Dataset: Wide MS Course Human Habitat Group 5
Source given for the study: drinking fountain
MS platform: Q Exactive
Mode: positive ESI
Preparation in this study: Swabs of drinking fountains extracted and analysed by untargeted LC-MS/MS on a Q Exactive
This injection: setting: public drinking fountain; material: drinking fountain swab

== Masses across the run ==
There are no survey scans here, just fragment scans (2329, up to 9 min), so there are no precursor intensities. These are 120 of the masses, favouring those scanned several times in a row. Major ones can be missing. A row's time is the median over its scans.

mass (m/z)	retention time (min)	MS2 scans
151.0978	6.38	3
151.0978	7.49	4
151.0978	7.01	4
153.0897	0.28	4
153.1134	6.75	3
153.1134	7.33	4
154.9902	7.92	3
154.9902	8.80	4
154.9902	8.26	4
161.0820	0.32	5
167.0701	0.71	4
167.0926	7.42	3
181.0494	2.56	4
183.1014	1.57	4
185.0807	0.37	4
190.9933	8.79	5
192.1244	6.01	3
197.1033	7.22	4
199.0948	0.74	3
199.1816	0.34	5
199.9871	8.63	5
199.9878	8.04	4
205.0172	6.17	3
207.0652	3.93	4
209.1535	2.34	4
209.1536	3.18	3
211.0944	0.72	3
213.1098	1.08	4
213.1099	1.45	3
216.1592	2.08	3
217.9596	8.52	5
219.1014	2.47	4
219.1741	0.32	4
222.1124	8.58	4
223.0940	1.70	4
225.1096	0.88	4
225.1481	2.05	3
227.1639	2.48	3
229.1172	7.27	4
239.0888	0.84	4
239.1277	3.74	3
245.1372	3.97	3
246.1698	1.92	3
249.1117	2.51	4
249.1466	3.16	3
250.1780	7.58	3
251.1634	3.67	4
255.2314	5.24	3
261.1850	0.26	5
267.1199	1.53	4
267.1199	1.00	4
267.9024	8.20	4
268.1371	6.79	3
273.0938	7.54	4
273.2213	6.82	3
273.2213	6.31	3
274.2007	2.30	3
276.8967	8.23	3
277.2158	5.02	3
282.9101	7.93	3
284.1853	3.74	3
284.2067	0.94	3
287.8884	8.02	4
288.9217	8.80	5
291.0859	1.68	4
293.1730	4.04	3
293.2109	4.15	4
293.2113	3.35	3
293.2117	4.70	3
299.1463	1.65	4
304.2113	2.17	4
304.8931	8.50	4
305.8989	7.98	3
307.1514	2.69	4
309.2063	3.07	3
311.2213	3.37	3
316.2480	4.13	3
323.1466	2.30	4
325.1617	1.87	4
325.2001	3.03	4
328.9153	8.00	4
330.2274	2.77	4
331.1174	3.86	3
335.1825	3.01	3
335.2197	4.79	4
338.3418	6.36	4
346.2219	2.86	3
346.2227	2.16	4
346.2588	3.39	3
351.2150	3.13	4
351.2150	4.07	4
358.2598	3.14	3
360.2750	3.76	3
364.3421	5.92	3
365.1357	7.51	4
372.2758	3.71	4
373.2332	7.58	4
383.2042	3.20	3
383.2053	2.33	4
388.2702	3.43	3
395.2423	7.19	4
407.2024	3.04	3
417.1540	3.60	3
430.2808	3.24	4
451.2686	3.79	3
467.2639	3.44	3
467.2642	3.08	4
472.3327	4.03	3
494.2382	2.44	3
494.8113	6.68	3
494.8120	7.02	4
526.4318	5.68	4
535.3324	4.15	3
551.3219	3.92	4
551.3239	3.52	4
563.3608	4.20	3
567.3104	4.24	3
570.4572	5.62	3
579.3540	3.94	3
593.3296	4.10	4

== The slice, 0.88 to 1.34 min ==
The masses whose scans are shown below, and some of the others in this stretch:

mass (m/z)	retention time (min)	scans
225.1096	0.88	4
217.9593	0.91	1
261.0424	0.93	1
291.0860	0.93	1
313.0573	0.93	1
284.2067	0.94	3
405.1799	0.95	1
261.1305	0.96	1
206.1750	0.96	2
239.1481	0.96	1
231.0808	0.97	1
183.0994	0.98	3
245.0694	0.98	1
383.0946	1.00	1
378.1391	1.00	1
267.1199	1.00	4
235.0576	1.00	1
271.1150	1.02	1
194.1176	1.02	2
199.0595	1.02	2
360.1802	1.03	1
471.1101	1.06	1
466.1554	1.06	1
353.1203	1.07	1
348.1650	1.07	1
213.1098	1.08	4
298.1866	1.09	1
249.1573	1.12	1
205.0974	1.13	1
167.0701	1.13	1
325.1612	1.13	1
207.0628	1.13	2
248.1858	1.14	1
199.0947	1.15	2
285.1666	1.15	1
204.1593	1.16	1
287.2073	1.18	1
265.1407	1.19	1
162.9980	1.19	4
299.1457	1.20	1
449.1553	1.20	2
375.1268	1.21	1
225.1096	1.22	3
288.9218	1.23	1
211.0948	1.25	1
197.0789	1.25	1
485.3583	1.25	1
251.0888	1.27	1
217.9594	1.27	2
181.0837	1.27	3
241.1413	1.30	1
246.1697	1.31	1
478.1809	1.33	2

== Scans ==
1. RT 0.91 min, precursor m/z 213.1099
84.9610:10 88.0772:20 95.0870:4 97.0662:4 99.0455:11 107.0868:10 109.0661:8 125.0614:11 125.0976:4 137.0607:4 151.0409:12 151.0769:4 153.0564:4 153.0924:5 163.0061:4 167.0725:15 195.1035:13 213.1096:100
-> Tentative composition C9H18NaO4+. The call may need more than this one scan.

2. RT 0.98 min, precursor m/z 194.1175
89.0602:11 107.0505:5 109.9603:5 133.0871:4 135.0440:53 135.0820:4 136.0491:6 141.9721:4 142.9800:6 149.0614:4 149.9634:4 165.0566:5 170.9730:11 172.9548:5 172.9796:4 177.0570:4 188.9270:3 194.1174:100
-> Composition C11H16NO2+; not identified further. A better scan would help confirm this.
Assigned peaks: 135.0440 C8H7O2+ loss of C3H9N; 194.1174 C11H16NO2+ precursor

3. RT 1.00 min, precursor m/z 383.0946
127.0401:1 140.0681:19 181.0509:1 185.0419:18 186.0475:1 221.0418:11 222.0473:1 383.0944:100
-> Composition C15H20NaO10+; not identified further.
Assigned peaks: 185.0419 C6H10NaO5+; 221.0418 C9H10NaO5+; 383.0944 C15H20NaO10+ precursor

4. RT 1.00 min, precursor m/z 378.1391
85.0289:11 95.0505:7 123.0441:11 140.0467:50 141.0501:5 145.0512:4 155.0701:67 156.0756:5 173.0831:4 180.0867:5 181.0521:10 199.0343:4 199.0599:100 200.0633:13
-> [M+NH4]+ of C15H20O10: Glucosyringic acid, COc1cc(C(=O)O)cc(OC)c1OC1OC(CO)C(O)C(O)C1O, or an isomer much like it. Likely class: Tannins.
Candidates for C15H20O10 [M+NH4]+, with the chance of each: Glucosyringic acid, COc1cc(C(=O)O)cc(OC)c1OC1OC(CO)C(O)C(O)C1O: 40%; Benzoic acid + 1O, 2MeO, O-Hex, COc1cc(C(=O)OC2OC(CO)C(O)C(O)C2O)cc(OC)c1O: 12%; none of these: 48%
Assigned peaks: 85.0289 C4H5O2+; 123.0441 C7H7O2+; 140.0467 C7H8O3+•; 155.0701 C8H11O3+; 180.0867 C6H14NO5+; 199.0599 C9H11O5+

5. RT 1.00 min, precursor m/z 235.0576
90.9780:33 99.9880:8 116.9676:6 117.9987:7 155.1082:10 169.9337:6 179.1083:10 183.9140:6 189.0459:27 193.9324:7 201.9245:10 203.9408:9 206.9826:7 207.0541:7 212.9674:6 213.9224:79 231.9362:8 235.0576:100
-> Tentative composition C10H12NaO5+. A better scan would help confirm this.

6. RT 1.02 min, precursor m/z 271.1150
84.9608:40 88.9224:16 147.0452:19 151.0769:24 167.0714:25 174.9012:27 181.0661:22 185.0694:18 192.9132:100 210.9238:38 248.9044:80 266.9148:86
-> Reads as inorganic or metal-containing ion.

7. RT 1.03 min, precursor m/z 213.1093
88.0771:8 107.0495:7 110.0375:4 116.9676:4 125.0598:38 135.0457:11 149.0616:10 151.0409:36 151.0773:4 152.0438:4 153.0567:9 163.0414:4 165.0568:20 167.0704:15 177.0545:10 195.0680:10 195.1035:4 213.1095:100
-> Tentative composition C9H18NaO4+. The call may need more than this one scan.

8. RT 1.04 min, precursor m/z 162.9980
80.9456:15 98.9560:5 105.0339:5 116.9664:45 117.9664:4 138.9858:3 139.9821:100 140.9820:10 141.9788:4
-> Reads as inorganic or metal-containing ion.

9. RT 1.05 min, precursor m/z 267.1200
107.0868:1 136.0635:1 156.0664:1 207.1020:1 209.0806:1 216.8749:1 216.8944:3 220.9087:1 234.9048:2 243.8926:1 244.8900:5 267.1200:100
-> Tentative composition C12H20NaO5+. A better scan would help confirm this.

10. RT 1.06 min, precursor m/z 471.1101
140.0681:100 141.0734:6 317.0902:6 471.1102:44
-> Composition C18H24NaO13+; not identified further. This ion alone may not settle the call. Some main peaks are unassigned, so the spectrum may be mixed.

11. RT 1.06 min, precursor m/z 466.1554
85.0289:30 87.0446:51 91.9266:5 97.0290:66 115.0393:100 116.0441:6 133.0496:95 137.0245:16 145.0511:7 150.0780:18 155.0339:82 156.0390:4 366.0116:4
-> Ion C18H28NO13+, likely [M+NH4]+ of C18H24O13; structure open.
Candidates for C18H24O13 [M+NH4]+, with the chance of each: O=C(OC1OC(COC2OCC(O)(CO)C2O)C(O)C(O)C1O)c1ccc(O)c(O)c1: 13%; O=C(O)c1ccc(O)c(OC2OC(COC3OCC(O)(CO)C3O)C(O)C(O)C2O)c1 (in silico): 4%; O=C(O)c1ccc(OC2OC(COC3OCC(O)(CO)C3O)C(O)C(O)C2O)c(O)c1 (in silico): 4%; none of these: 79%
Assigned peaks: 85.0289 C4H5O2+; 87.0446 C4H7O2+; 97.0290 C5H5O2+; 115.0393 C5H7O3+; 133.0496 C5H9O4+; 137.0245 C7H5O3+; 155.0339 C7H7O4+

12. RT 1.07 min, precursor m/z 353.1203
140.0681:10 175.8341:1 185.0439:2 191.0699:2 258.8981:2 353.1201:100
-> Tentative composition C15H22NaO8+. A better scan would help confirm this.

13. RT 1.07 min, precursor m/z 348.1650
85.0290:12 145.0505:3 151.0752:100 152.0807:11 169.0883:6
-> [M+NH4]+ of C15H22O8. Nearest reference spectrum Homovanillyl alcohol 4-O-glucoside, COc1cc(CCO)ccc1OC1OC(CO)C(O)C(O)C1O; the fit is partial, so an isomer is as likely. Compound class: Organic oxygen compounds > Organooxygen compounds.
Assigned peaks: 85.0290 C4H5O2+; 145.0505 C6H9O4+; 151.0752 C9H11O2+

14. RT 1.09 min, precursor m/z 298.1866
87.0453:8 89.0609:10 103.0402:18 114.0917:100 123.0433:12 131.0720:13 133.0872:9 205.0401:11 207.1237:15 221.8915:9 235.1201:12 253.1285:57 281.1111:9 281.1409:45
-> Composition C12H28NO7+; not identified further. A better scan would help confirm this.
Assigned peaks: 123.0433 C7H7O2+; 207.1237 C9H19O5+ loss of C3H9NO2; 253.1285 C10H21O7+ loss of C2H7N

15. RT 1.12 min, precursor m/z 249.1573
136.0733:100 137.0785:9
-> Composition C12H22N2NaO2+; not identified further. A better scan would help confirm this.
Assigned peaks: 136.0733 C6H11NNaO+

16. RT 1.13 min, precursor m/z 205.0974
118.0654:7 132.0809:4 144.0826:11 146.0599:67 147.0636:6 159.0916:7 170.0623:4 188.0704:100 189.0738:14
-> [M+H]+ of Tryptophan (C11H12N2O2); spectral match. NC(Cc1c[nH]c2ccccc12)C(=O)O The isomer O=C(O)CNCc1c[nH]c2ccccc12 fits about as well.
Assigned peaks: 118.0654 C8H8N+ loss of C3H5NO2; 132.0809 C9H10N+ loss of C2H3NO2; 146.0599 C9H8NO+ loss of C2H5NO; 159.0916 C10H11N2+ loss of CH2O2; 188.0704 C11H10NO2+ loss of NH3

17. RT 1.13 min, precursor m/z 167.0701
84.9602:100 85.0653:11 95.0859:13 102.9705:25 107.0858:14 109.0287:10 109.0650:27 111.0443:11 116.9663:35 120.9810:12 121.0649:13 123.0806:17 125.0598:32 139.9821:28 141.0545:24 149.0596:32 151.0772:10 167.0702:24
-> Ion C9H11O3+, likely [M+H]+ of C9H10O3; structure open.
Candidates for C9H10O3 [M+H]+, with the chance of each: 3-phenyllactic acid, O=C(O)C(O)Cc1ccccc1: 6%; 3-[5-(hydroxymethyl)furan-2-yl]-2-methylprop-2-enal, CC(C=O)=Cc1ccc(CO)o1: 4%; none of these: 90%
Assigned peaks: 85.0653 C5H9O+ loss of C4H2O2; 95.0859 C7H11+ loss of C2O3; 109.0287 C6H5O2+ loss of C3H6O; 109.0650 C7H9O+ loss of C2H2O2; 111.0443 C6H7O2+ loss of C3H4O; 121.0649 C8H9O+ loss of CH2O2; 125.0598 C7H9O2+ loss of C2H2O; 141.0545 C7H9O3+ loss of C2H2; 149.0596 C9H9O2+ loss of H2O; 167.0702 C9H11O3+ precursor

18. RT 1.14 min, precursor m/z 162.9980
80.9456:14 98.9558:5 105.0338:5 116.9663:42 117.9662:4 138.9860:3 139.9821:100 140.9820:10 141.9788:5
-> Reads as inorganic or metal-containing ion.

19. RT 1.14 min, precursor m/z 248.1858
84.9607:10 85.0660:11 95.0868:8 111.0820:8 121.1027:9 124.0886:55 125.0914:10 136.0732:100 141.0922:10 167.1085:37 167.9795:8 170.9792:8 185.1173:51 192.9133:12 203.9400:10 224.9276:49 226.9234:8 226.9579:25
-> Tentative composition C12H26NO4+.
Assigned peaks: 185.1173 C10H17O3+

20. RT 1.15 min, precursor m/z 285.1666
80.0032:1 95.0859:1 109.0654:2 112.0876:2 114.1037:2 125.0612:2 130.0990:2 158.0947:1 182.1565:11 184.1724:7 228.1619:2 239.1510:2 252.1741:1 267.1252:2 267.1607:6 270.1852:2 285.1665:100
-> By mass alone: 95.0859 C7H11+.

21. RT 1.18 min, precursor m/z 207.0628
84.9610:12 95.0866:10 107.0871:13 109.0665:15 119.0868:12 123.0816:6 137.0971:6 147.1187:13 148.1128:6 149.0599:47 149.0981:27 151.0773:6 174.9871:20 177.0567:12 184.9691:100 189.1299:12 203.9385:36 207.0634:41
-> Composition C9H12NaO4+; not identified further. This ion alone may not settle the call. Some main peaks are unassigned, so the spectrum may be mixed.

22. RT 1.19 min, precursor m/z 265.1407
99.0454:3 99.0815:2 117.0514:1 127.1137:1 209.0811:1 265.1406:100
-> Tentative composition C13H22NaO4+. This ion alone may not settle the call.

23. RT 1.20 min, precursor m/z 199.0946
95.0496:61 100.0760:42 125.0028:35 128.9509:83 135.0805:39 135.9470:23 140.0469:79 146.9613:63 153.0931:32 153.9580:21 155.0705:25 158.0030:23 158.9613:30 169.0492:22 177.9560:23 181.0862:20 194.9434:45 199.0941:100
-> Tentative composition C8H16NaO4+. This ion alone may not settle the call. Some main peaks are unassigned, so the spectrum may be mixed.

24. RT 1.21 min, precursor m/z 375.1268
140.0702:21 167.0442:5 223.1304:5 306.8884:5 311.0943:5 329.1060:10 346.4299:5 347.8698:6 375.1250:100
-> Tentative composition C14H24NaO10+. A better scan would help confirm this.

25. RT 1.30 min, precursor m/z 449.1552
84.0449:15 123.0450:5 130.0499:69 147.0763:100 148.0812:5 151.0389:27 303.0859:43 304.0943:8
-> Ion C21H25N2O9+, likely [M+H]+ of C21H24N2O9; structure open.
Candidates for C21H24N2O9 [M+H]+, with the chance of each: NC(=O)CCC(NCc1c(O)cc(O)c2c1OC(c1ccc(O)c(O)c1)C(O)C2)C(=O)O (in silico): 15%; none of these: 85%
Assigned peaks: 84.0449 C4H6NO+; 123.0450 C7H7O2+; 130.0499 C5H8NO3+; 147.0763 C5H11N2O3+; 151.0389 C8H7O3+; 303.0859 C16H15O6+

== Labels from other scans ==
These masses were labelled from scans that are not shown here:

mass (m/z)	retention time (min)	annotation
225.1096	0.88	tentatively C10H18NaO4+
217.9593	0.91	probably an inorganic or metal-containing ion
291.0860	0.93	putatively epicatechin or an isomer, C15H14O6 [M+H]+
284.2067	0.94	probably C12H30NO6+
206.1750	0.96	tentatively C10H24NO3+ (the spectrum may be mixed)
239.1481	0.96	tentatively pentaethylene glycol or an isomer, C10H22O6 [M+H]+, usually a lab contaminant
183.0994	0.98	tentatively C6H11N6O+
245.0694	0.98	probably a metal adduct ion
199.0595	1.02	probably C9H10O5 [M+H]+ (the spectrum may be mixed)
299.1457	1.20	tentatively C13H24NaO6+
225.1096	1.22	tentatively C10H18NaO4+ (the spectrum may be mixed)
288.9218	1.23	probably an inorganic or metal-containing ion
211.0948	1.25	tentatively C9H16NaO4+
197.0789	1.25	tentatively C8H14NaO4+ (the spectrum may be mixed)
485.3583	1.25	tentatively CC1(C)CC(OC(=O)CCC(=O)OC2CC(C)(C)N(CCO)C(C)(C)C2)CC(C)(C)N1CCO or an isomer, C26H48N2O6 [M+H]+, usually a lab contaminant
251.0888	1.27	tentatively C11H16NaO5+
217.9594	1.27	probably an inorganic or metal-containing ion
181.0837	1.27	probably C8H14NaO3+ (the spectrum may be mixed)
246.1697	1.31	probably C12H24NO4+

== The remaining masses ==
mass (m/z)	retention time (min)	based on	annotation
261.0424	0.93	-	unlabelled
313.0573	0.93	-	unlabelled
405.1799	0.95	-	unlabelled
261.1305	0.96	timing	probably [M+Na]+ of the molecule that gives 239.1481 (tentatively pentaethylene glycol or an isomer), usually a lab contaminant
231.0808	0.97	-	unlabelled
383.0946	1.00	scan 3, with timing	probably [M+Na]+ of the molecule that gives 378.1391 (Glucosyringic acid or an isomer)
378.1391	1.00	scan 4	Glucosyringic acid or an isomer, C15H20O10 [M+NH4]+
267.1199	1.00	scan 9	tentatively C12H20NaO5+
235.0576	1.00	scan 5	tentatively C10H12NaO5+
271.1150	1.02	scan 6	probably an inorganic or metal-containing ion
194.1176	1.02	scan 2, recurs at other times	probably C11H16NO2+ (perhaps background, or a peak's tail)
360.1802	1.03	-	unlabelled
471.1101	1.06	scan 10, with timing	probably [M+Na]+ of the molecule that gives 466.1554 (C18H24O13)
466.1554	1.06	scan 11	probably C18H24O13 [M+NH4]+
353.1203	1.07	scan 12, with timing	probably [M+Na]+ of the molecule that gives 348.1650 (tentatively Homovanillyl alcohol 4-O-glucoside or an isomer)
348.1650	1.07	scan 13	tentatively Homovanillyl alcohol 4-O-glucoside or an isomer, C15H22O8 [M+NH4]+
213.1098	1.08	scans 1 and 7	tentatively C9H18NaO4+
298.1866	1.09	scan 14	probably C12H28NO7+
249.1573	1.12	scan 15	probably C12H22N2NaO2+
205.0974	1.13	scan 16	putatively Tryptophan or an isomer, C11H12N2O2 [M+H]+
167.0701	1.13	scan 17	probably C9H10O3 [M+H]+
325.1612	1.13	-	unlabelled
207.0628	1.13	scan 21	probably C9H12NaO4+ (the spectrum may be mixed)
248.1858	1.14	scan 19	tentatively C12H26NO4+
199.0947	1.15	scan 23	tentatively C8H16NaO4+ (the spectrum may be mixed)
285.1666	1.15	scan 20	unlabelled
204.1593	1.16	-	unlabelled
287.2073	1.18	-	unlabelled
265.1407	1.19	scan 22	tentatively C13H22NaO4+
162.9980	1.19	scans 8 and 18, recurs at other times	probably an inorganic or metal-containing ion (perhaps background, or a peak's tail)
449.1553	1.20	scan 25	probably C21H24N2O9 [M+H]+
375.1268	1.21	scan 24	tentatively C14H24NaO10+
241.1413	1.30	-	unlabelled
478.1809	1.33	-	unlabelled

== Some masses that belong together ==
- At 0.96 min, 2 masses probably come from one molecule, tentatively pentaethylene glycol or an isomer (C10H22O6), usually a lab contaminant: 239.1481 [M+H]+ and 261.1305 [M+Na]+.
- At 1.00 min, 2 masses probably come from one molecule, Glucosyringic acid or an isomer (C15H20O10): 378.1391 [M+NH4]+ and 383.0946 [M+Na]+.
- At 1.06 min, 2 masses probably come from one molecule, C18H24O13: 466.1554 [M+NH4]+ and 471.1101 [M+Na]+.
- At 1.07 min, 2 masses probably come from one molecule, tentatively Homovanillyl alcohol 4-O-glucoside or an isomer (C15H22O8): 348.1650 [M+NH4]+ and 353.1203 [M+Na]+.